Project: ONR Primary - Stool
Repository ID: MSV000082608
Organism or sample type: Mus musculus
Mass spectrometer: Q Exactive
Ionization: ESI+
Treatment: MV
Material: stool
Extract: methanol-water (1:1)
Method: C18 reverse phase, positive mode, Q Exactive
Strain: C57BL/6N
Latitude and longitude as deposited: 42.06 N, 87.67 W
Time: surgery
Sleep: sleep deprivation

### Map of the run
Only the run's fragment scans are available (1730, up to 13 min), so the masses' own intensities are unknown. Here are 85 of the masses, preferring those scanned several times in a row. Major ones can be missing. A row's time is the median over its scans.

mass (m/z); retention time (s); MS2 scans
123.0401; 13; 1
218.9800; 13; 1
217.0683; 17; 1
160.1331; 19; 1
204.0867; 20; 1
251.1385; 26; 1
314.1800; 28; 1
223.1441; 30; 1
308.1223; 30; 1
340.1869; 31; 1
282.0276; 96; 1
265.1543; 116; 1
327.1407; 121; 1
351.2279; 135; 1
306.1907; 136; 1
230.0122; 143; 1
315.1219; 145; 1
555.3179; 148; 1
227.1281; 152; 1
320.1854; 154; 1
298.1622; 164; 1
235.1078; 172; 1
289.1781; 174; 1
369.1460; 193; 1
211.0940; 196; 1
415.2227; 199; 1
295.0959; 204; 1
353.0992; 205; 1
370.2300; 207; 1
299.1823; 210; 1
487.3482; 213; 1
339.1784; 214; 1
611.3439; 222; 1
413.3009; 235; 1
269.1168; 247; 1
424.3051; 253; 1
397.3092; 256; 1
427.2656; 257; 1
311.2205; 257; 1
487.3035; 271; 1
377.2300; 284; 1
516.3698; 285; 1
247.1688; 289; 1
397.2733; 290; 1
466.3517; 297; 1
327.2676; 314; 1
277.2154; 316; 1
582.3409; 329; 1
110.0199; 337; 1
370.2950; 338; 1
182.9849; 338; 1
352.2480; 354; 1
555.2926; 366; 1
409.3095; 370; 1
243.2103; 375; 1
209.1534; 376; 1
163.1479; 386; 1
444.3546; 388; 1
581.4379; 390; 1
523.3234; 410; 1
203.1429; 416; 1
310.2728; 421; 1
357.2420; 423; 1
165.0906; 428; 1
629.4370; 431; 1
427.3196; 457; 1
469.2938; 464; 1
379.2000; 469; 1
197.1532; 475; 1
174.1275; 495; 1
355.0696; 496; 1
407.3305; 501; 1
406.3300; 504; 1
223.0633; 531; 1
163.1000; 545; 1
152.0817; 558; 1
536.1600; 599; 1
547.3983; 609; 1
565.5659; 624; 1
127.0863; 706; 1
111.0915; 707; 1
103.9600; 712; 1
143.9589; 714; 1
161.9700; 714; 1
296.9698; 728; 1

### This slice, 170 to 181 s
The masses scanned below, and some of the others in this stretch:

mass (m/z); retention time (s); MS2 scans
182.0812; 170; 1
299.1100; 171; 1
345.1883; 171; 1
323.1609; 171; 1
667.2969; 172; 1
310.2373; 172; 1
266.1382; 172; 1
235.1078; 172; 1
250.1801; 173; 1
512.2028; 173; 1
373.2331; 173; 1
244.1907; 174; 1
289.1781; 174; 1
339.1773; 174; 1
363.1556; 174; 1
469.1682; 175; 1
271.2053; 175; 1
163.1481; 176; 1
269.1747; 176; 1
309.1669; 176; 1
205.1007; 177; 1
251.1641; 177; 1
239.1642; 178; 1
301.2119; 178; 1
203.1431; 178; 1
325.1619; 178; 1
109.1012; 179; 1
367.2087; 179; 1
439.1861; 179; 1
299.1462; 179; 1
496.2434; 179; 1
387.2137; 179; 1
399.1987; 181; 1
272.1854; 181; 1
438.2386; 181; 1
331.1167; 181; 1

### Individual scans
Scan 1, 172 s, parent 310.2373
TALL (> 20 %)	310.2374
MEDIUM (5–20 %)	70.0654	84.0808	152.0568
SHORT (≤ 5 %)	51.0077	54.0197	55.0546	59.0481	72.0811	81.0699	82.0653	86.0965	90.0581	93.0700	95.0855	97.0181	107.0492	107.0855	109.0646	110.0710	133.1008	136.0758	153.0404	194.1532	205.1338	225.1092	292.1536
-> Composition C18H32NO3+; not identified further.
Peaks:
  55.0546 C4H7+
  59.0481 C3H7O+
  70.0654 C4H8N+
  72.0811 C4H10N+
  81.0699 C6H9+
  82.0653 C5H8N+
  84.0808 C5H10N+
  86.0965 C5H12N+
  93.0700 C7H9+
  95.0855 C7H11+
  107.0492 C7H7O+
  107.0855 C8H11+
  109.0646 C7H9O+
  133.1008 C10H13+
  136.0758 C8H10NO+
  194.1532 C12H20NO+
  310.2374 C18H32NO3+ (precursor)

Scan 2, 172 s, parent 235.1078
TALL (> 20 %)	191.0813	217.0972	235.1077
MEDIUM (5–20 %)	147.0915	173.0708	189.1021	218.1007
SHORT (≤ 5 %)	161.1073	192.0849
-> Tentatively 4-(2-hydroxyethyl)-6,7-dimethyl-1H-quinoxaline-2,3-dione, Cc1cc2[nH]c(=O)c(=O)n(CCO)c2cc1C (C12H14N2O3, [M+H]+).
Ranked candidates for C12H14N2O3 [M+H]+:
  56% 4-(2-hydroxyethyl)-6,7-dimethyl-1H-quinoxaline-2,3-dione, Cc1cc2[nH]c(=O)c(=O)n(CCO)c2cc1C
  44% not listed
Peaks:
  147.0915 C9H11N2+ (C3H4O3 lost)
  161.1073 C10H13N2+ (C2H2O3 lost)
  173.0708 C10H9N2O+ (C2H6O2 lost)
  189.1021 C11H13N2O+ (CH2O2 lost)
  191.0813 C10H11N2O2+ (C2H4O lost)
  217.0972 C12H13N2O2+ (H2O lost)
  235.1077 C12H15N2O3+ (precursor)

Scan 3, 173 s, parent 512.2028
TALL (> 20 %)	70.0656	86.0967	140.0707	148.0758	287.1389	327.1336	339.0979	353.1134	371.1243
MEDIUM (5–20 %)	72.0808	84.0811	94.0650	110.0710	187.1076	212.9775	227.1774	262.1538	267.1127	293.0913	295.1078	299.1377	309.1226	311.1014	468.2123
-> Ion formula probably C26H30N3O8+.
Peaks:
  70.0656 C4H8N+
  72.0808 C4H10N+
  84.0811 C5H10N+
  86.0967 C5H12N+
  94.0650 C6H8N+
  110.0710 C5H8N3+
  140.0707 C7H10NO2+
  148.0758 C9H10NO+
  187.1076 C8H15N2O3+
  262.1538 C14H20N3O2+
  267.1127 C16H15N2O2+
  287.1389 C16H19N2O3+
  293.0913 C17H13N2O3+
  295.1078 C17H15N2O3+
  299.1377 C17H19N2O3+
  309.1226 C18H17N2O3+
  311.1014 C17H15N2O4+
  327.1336 C18H19N2O4+
  339.0979 C18H15N2O5+
  353.1134 C19H17N2O5+
  371.1243 C19H19N2O6+
  468.2123 C25H30N3O6+ (CO2 lost)

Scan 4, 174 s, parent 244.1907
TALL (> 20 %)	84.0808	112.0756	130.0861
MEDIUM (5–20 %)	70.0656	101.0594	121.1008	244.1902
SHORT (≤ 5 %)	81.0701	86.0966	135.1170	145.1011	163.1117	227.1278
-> Ion C13H26NO3+, likely [M+H]+ of C13H25NO3; structure open.
Peaks:
  70.0656 C4H8N+
  84.0808 C5H10N+
  86.0966 C5H12N+
  101.0594 C5H9O2+
  112.0756 C6H10NO+
  121.1008 C9H13+
  130.0861 C6H12NO2+
  163.1117 C11H15O+
  244.1902 C13H26NO3+ (precursor)

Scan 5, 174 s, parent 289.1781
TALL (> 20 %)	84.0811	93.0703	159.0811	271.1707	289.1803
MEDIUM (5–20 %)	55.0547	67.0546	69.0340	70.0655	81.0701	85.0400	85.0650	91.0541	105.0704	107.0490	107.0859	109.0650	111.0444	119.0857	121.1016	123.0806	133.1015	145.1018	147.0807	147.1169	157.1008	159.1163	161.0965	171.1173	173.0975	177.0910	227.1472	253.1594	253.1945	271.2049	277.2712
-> Fragments with one fitting formula: 159.1163 C12H15+, 157.1008 C12H13+, 147.1169 C11H15+, 133.1015 C10H13+, 123.0806 C8H11O+, 121.1016 C9H13+, 119.0857 C9H11+, 111.0444 C6H7O2+, 109.0650 C7H9O+, 107.0859 C8H11+, 107.0490 C7H7O+, 105.0704 C8H9+, 93.0703 C7H9+, 91.0541 C7H7+, 85.0650 C5H9O+, 85.0400 C3H5N2O+, 84.0811 C5H10N+, 81.0701 C6H9+, 70.0655 C4H8N+, 69.0340 C4H5O+, 67.0546 C5H7+, 55.0547 C4H7+.

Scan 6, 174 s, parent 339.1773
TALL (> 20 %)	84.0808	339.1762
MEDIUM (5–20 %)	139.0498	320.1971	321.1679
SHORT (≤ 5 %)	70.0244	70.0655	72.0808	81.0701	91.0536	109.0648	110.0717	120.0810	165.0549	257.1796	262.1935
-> Mass differences fit H2O to 321.1679. Tentative formulas, best first: C14H23N6O4+, score 0.81. The first would be C14H22N6O4 as [M+H]+. Assuming C14H23N6O4+: assigned ions: 321.1679 C14H21N6O3+, 165.0549 C9H9O3+, 139.0498 C6H7N2O2+, 120.0810 C8H10N+, 110.0717 C5H8N3+, 109.0648 C7H9O+, 91.0536 C7H7+, 84.0808 C5H10N+, 81.0701 C6H9+, 72.0808 C4H10N+, 70.0655 C4H8N+.

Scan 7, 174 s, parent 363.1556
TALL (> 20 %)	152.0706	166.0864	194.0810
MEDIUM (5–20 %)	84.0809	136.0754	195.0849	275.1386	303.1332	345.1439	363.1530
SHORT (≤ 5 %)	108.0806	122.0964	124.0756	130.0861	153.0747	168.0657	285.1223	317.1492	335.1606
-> Ion formula probably C18H23N2O6+.
Peaks:
  84.0809 C5H10N+
  124.0756 C7H10NO+
  136.0754 C8H10NO+
  152.0706 C8H10NO2+
  166.0864 C9H12NO2+
  194.0810 C10H12NO3+
  275.1386 C15H19N2O3+ (C3H4O3 lost)
  303.1332 C16H19N2O4+ (C2H4O2 lost)
  317.1492 C17H21N2O4+ (CH2O2 lost)
  345.1439 C18H21N2O5+ (H2O lost)
  363.1530 C18H23N2O6+ (precursor)

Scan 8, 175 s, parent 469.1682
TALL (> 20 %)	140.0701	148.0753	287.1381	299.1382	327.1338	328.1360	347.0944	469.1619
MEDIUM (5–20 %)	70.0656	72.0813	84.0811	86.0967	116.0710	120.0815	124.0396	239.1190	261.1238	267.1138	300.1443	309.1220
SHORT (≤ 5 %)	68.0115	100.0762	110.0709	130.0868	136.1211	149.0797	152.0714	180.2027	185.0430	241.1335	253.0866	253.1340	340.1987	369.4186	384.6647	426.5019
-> Fragments with one fitting formula: 124.0396 C6H6NO2+, 116.0710 C5H10NO2+, 86.0967 C5H12N+, 84.0811 C5H10N+, 72.0813 C4H10N+, 70.0656 C4H8N+.

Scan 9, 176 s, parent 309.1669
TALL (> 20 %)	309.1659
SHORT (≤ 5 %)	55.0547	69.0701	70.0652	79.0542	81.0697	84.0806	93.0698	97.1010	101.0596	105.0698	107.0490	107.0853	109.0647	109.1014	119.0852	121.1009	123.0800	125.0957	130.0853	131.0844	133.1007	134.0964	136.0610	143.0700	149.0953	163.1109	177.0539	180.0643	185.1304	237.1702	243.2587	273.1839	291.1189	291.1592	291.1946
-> Fragments with one fitting formula: 143.0700 C7H11O3+, 134.0964 C9H12N+, 133.1007 C10H13+, 125.0957 C8H13O+, 123.0800 C8H11O+, 121.1009 C9H13+, 119.0852 C9H11+, 109.1014 C8H13+, 109.0647 C7H9O+, 107.0853 C8H11+, 107.0490 C7H7O+, 105.0698 C8H9+, 101.0596 C5H9O2+, 97.1010 C7H13+, 93.0698 C7H9+, 84.0806 C5H10N+, 81.0697 C6H9+, 79.0542 C6H7+, 70.0652 C4H8N+, 69.0701 C5H9+, 55.0547 C4H7+.

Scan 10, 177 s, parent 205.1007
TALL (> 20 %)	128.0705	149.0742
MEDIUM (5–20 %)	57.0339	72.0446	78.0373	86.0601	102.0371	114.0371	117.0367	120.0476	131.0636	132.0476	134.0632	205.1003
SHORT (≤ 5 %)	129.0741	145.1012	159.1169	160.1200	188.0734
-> Ion C8H17N2O2S+, likely [M+H]+ of C8H16N2O2S; structure open. Class: Carboxylic acids and derivatives.
Ranked candidates for C8H16N2O2S [M+H]+:
  10% CCC(=O)NCCC(=O)NCCS (in silico)
  90% not listed
Peaks:
  57.0339 C3H5O+
  72.0446 C3H6NO+
  78.0373 C2H8NS+
  86.0601 C4H8NO+
  102.0371 C4H8NS+
  114.0371 C5H8NS+ (C3H9NO2 lost)
  117.0367 C5H9OS+ (C3H8N2O lost)
  120.0476 C4H10NOS+ (C4H7NO lost)
  128.0705 C6H10NO2+ (C2H7NS lost)
  131.0636 C5H11N2S+ (C3H6O2 lost)
  132.0476 C5H10NOS+ (C3H7NO lost)
  134.0632 C5H12NOS+ (C3H5NO lost)
  149.0742 C5H13N2OS+ (C3H4O lost)
  205.1003 C8H17N2O2S+ (precursor)

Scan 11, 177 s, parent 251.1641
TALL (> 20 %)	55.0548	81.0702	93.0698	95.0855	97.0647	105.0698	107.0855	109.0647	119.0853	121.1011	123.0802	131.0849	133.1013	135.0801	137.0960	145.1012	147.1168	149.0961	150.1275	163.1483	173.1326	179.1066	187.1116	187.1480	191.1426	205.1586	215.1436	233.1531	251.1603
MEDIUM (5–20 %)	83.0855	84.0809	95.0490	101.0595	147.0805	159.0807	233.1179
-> Mass differences fit H2O to 233.1531, 2 H2O to 215.1436, C2H4O2 to 191.1426, CH2O2 + H2O to 187.1480. Fragments with one fitting formula: 173.1326 C13H17+, 163.1483 C12H19+, 149.0961 C10H13O+, 147.1168 C11H15+, 145.1012 C11H13+, 137.0960 C9H13O+, 135.0801 C9H11O+, 133.1013 C10H13+, 131.0849 C10H11+, 123.0802 C8H11O+, 121.1011 C9H13+, 119.0853 C9H11+, 109.0647 C7H9O+, 107.0855 C8H11+, 105.0698 C8H9+, 101.0595 C5H9O2+, 97.0647 C6H9O+, 95.0855 C7H11+, 95.0490 C6H7O+, 93.0698 C7H9+, 84.0809 C5H10N+, 83.0855 C6H11+, 81.0702 C6H9+, 55.0548 C4H7+.

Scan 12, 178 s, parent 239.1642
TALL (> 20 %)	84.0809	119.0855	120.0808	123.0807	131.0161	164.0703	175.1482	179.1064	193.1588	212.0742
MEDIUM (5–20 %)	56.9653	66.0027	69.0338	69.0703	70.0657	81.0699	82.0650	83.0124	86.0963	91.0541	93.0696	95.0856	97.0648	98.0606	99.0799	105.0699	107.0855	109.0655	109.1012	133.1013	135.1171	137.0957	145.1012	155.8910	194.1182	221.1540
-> Mass differences fit H2O to 221.1540, CH2O2 to 193.1588, CH2O2 + H2O to 175.1482. Fragments with one fitting formula: 137.0957 C9H13O+, 135.1171 C10H15+, 133.1013 C10H13+, 123.0807 C8H11O+, 119.0855 C9H11+, 109.1012 C8H13+, 107.0855 C8H11+, 105.0699 C8H9+, 97.0648 C6H9O+, 95.0856 C7H11+, 93.0696 C7H9+, 91.0541 C7H7+, 86.0963 C5H12N+, 83.0124 C4H3O2+, 81.0699 C6H9+, 69.0703 C5H9+, 69.0338 C4H5O+.

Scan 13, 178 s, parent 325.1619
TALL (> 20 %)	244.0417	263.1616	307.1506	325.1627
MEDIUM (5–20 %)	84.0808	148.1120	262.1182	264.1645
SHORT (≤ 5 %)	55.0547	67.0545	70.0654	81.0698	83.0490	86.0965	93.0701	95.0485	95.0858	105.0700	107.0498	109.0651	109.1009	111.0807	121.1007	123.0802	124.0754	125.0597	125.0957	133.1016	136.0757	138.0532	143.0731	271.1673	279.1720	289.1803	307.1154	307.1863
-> Mass differences fit H2O to 307.1506. Fragments with one fitting formula: 148.1120 C10H14N+, 84.0808 C5H10N+.

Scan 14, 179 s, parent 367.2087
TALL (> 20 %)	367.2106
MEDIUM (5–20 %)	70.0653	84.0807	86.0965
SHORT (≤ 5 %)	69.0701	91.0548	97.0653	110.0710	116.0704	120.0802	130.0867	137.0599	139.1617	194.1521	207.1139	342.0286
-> Fragments with one fitting formula: 137.0599 C8H9O2+, 130.0867 C6H12NO2+, 120.0802 C8H10N+, 116.0704 C5H10NO2+, 110.0710 C5H8N3+, 97.0653 C6H9O+, 91.0548 C7H7+, 86.0965 C5H12N+, 84.0807 C5H10N+, 70.0653 C4H8N+, 69.0701 C5H9+.

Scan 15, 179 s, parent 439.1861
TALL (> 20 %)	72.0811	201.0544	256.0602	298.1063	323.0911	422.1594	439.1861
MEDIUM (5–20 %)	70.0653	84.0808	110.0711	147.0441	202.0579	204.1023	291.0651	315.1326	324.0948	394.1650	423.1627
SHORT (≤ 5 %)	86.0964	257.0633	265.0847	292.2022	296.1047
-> Ion C24H27N2O6+, likely [M+H]+ of C24H26N2O6; structure open.
Peaks:
  70.0653 C4H8N+
  72.0811 C4H10N+
  84.0808 C5H10N+
  86.0964 C5H12N+
  147.0441 C9H7O2+
  201.0544 C12H9O3+
  204.1023 C12H14NO2+
  256.0602 C14H10NO4+
  291.0651 C18H11O4+
  298.1063 C17H16NO4+
  315.1326 C17H19N2O4+
  323.0911 C19H15O5+
  394.1650 C23H24NO5+ (CH3NO lost)
  422.1594 C24H24NO6+ (NH3 lost)
  439.1861 C24H27N2O6+ (precursor)

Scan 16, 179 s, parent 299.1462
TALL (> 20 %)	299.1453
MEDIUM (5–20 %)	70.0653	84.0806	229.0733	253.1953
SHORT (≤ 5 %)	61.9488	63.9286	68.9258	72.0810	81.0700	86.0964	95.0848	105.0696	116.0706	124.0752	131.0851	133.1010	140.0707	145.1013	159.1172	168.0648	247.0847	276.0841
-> Fragments with one fitting formula: 159.1172 C12H15+, 145.1013 C11H13+, 140.0707 C7H10NO2+, 133.1010 C10H13+, 131.0851 C10H11+, 116.0706 C5H10NO2+, 105.0696 C8H9+, 95.0848 C7H11+, 86.0964 C5H12N+, 84.0806 C5H10N+, 81.0700 C6H9+, 72.0810 C4H10N+, 70.0653 C4H8N+.

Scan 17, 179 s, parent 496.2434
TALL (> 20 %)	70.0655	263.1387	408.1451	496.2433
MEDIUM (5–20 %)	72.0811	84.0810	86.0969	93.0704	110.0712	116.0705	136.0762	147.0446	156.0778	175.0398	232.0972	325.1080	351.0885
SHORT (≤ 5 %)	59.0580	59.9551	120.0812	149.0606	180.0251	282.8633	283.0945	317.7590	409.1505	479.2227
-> Ion C27H34N3O6+, likely [M+H]+ of C27H33N3O6; structure open. A better scan would help confirm this.
Ranked candidates for C27H33N3O6 [M+H]+:
  6% COc1ccc2cc1Oc1cc(cc(OC)c1O)C=CC(=O)NCCCCNCCCNC(=O)C=C2
  4% COc1cc2ccc1Oc1cc(cc(OC)c1O)C=CC(=O)NCCCCNCCCNC(=O)C=C2 (in silico)
  3% COc1c2ccc(c1OC)Oc1cc(ccc1O)C=CC(=O)NCCCNCCCCNC(=O)C=C2
  87% not listed
Peaks:
  70.0655 C4H8N+
  72.0811 C4H10N+
  84.0810 C5H10N+
  86.0969 C5H12N+
  93.0704 C7H9+
  110.0712 C5H8N3+
  116.0705 C5H10NO2+
  120.0812 C8H10N+
  136.0762 C8H10NO+
  147.0446 C9H7O2+
  175.0398 C10H7O3+
  180.0251 C3H6N3O6+
  232.0972 C13H14NO3+
  263.1387 C14H19N2O3+
  325.1080 C19H17O5+
  408.1451 C23H22NO6+ (C4H12N2 lost)
  496.2433 C27H34N3O6+ (precursor)

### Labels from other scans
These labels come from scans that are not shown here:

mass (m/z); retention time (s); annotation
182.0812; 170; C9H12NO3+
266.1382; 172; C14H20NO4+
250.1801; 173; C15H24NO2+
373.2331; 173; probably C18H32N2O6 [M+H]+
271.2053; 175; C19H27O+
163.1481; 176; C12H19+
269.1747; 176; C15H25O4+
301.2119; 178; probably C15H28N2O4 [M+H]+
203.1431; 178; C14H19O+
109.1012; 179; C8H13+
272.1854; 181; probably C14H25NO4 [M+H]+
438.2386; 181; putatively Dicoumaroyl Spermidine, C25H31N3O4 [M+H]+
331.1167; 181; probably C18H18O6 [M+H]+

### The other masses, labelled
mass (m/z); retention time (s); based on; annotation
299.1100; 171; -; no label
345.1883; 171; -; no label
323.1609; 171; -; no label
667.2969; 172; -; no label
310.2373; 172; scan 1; C18H32NO3+
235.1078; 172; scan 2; tentatively 4-(2-hydroxyethyl)-6,7-dimethyl-1H-quinoxaline-2,3-dione, C12H14N2O3 [M+H]+
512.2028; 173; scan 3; tentatively C26H30N3O8+
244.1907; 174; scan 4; probably C13H25NO3 [M+H]+
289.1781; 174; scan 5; no label
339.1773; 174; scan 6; no label
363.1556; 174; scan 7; tentatively C18H23N2O6+
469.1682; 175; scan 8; no label
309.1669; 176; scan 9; no label
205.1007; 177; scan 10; probably C8H16N2O2S [M+H]+
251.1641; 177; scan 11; no label
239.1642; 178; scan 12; no label
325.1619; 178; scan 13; no label
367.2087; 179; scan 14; no label
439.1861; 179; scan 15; probably C24H26N2O6 [M+H]+
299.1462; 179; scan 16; no label
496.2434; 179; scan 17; probably C27H33N3O6 [M+H]+
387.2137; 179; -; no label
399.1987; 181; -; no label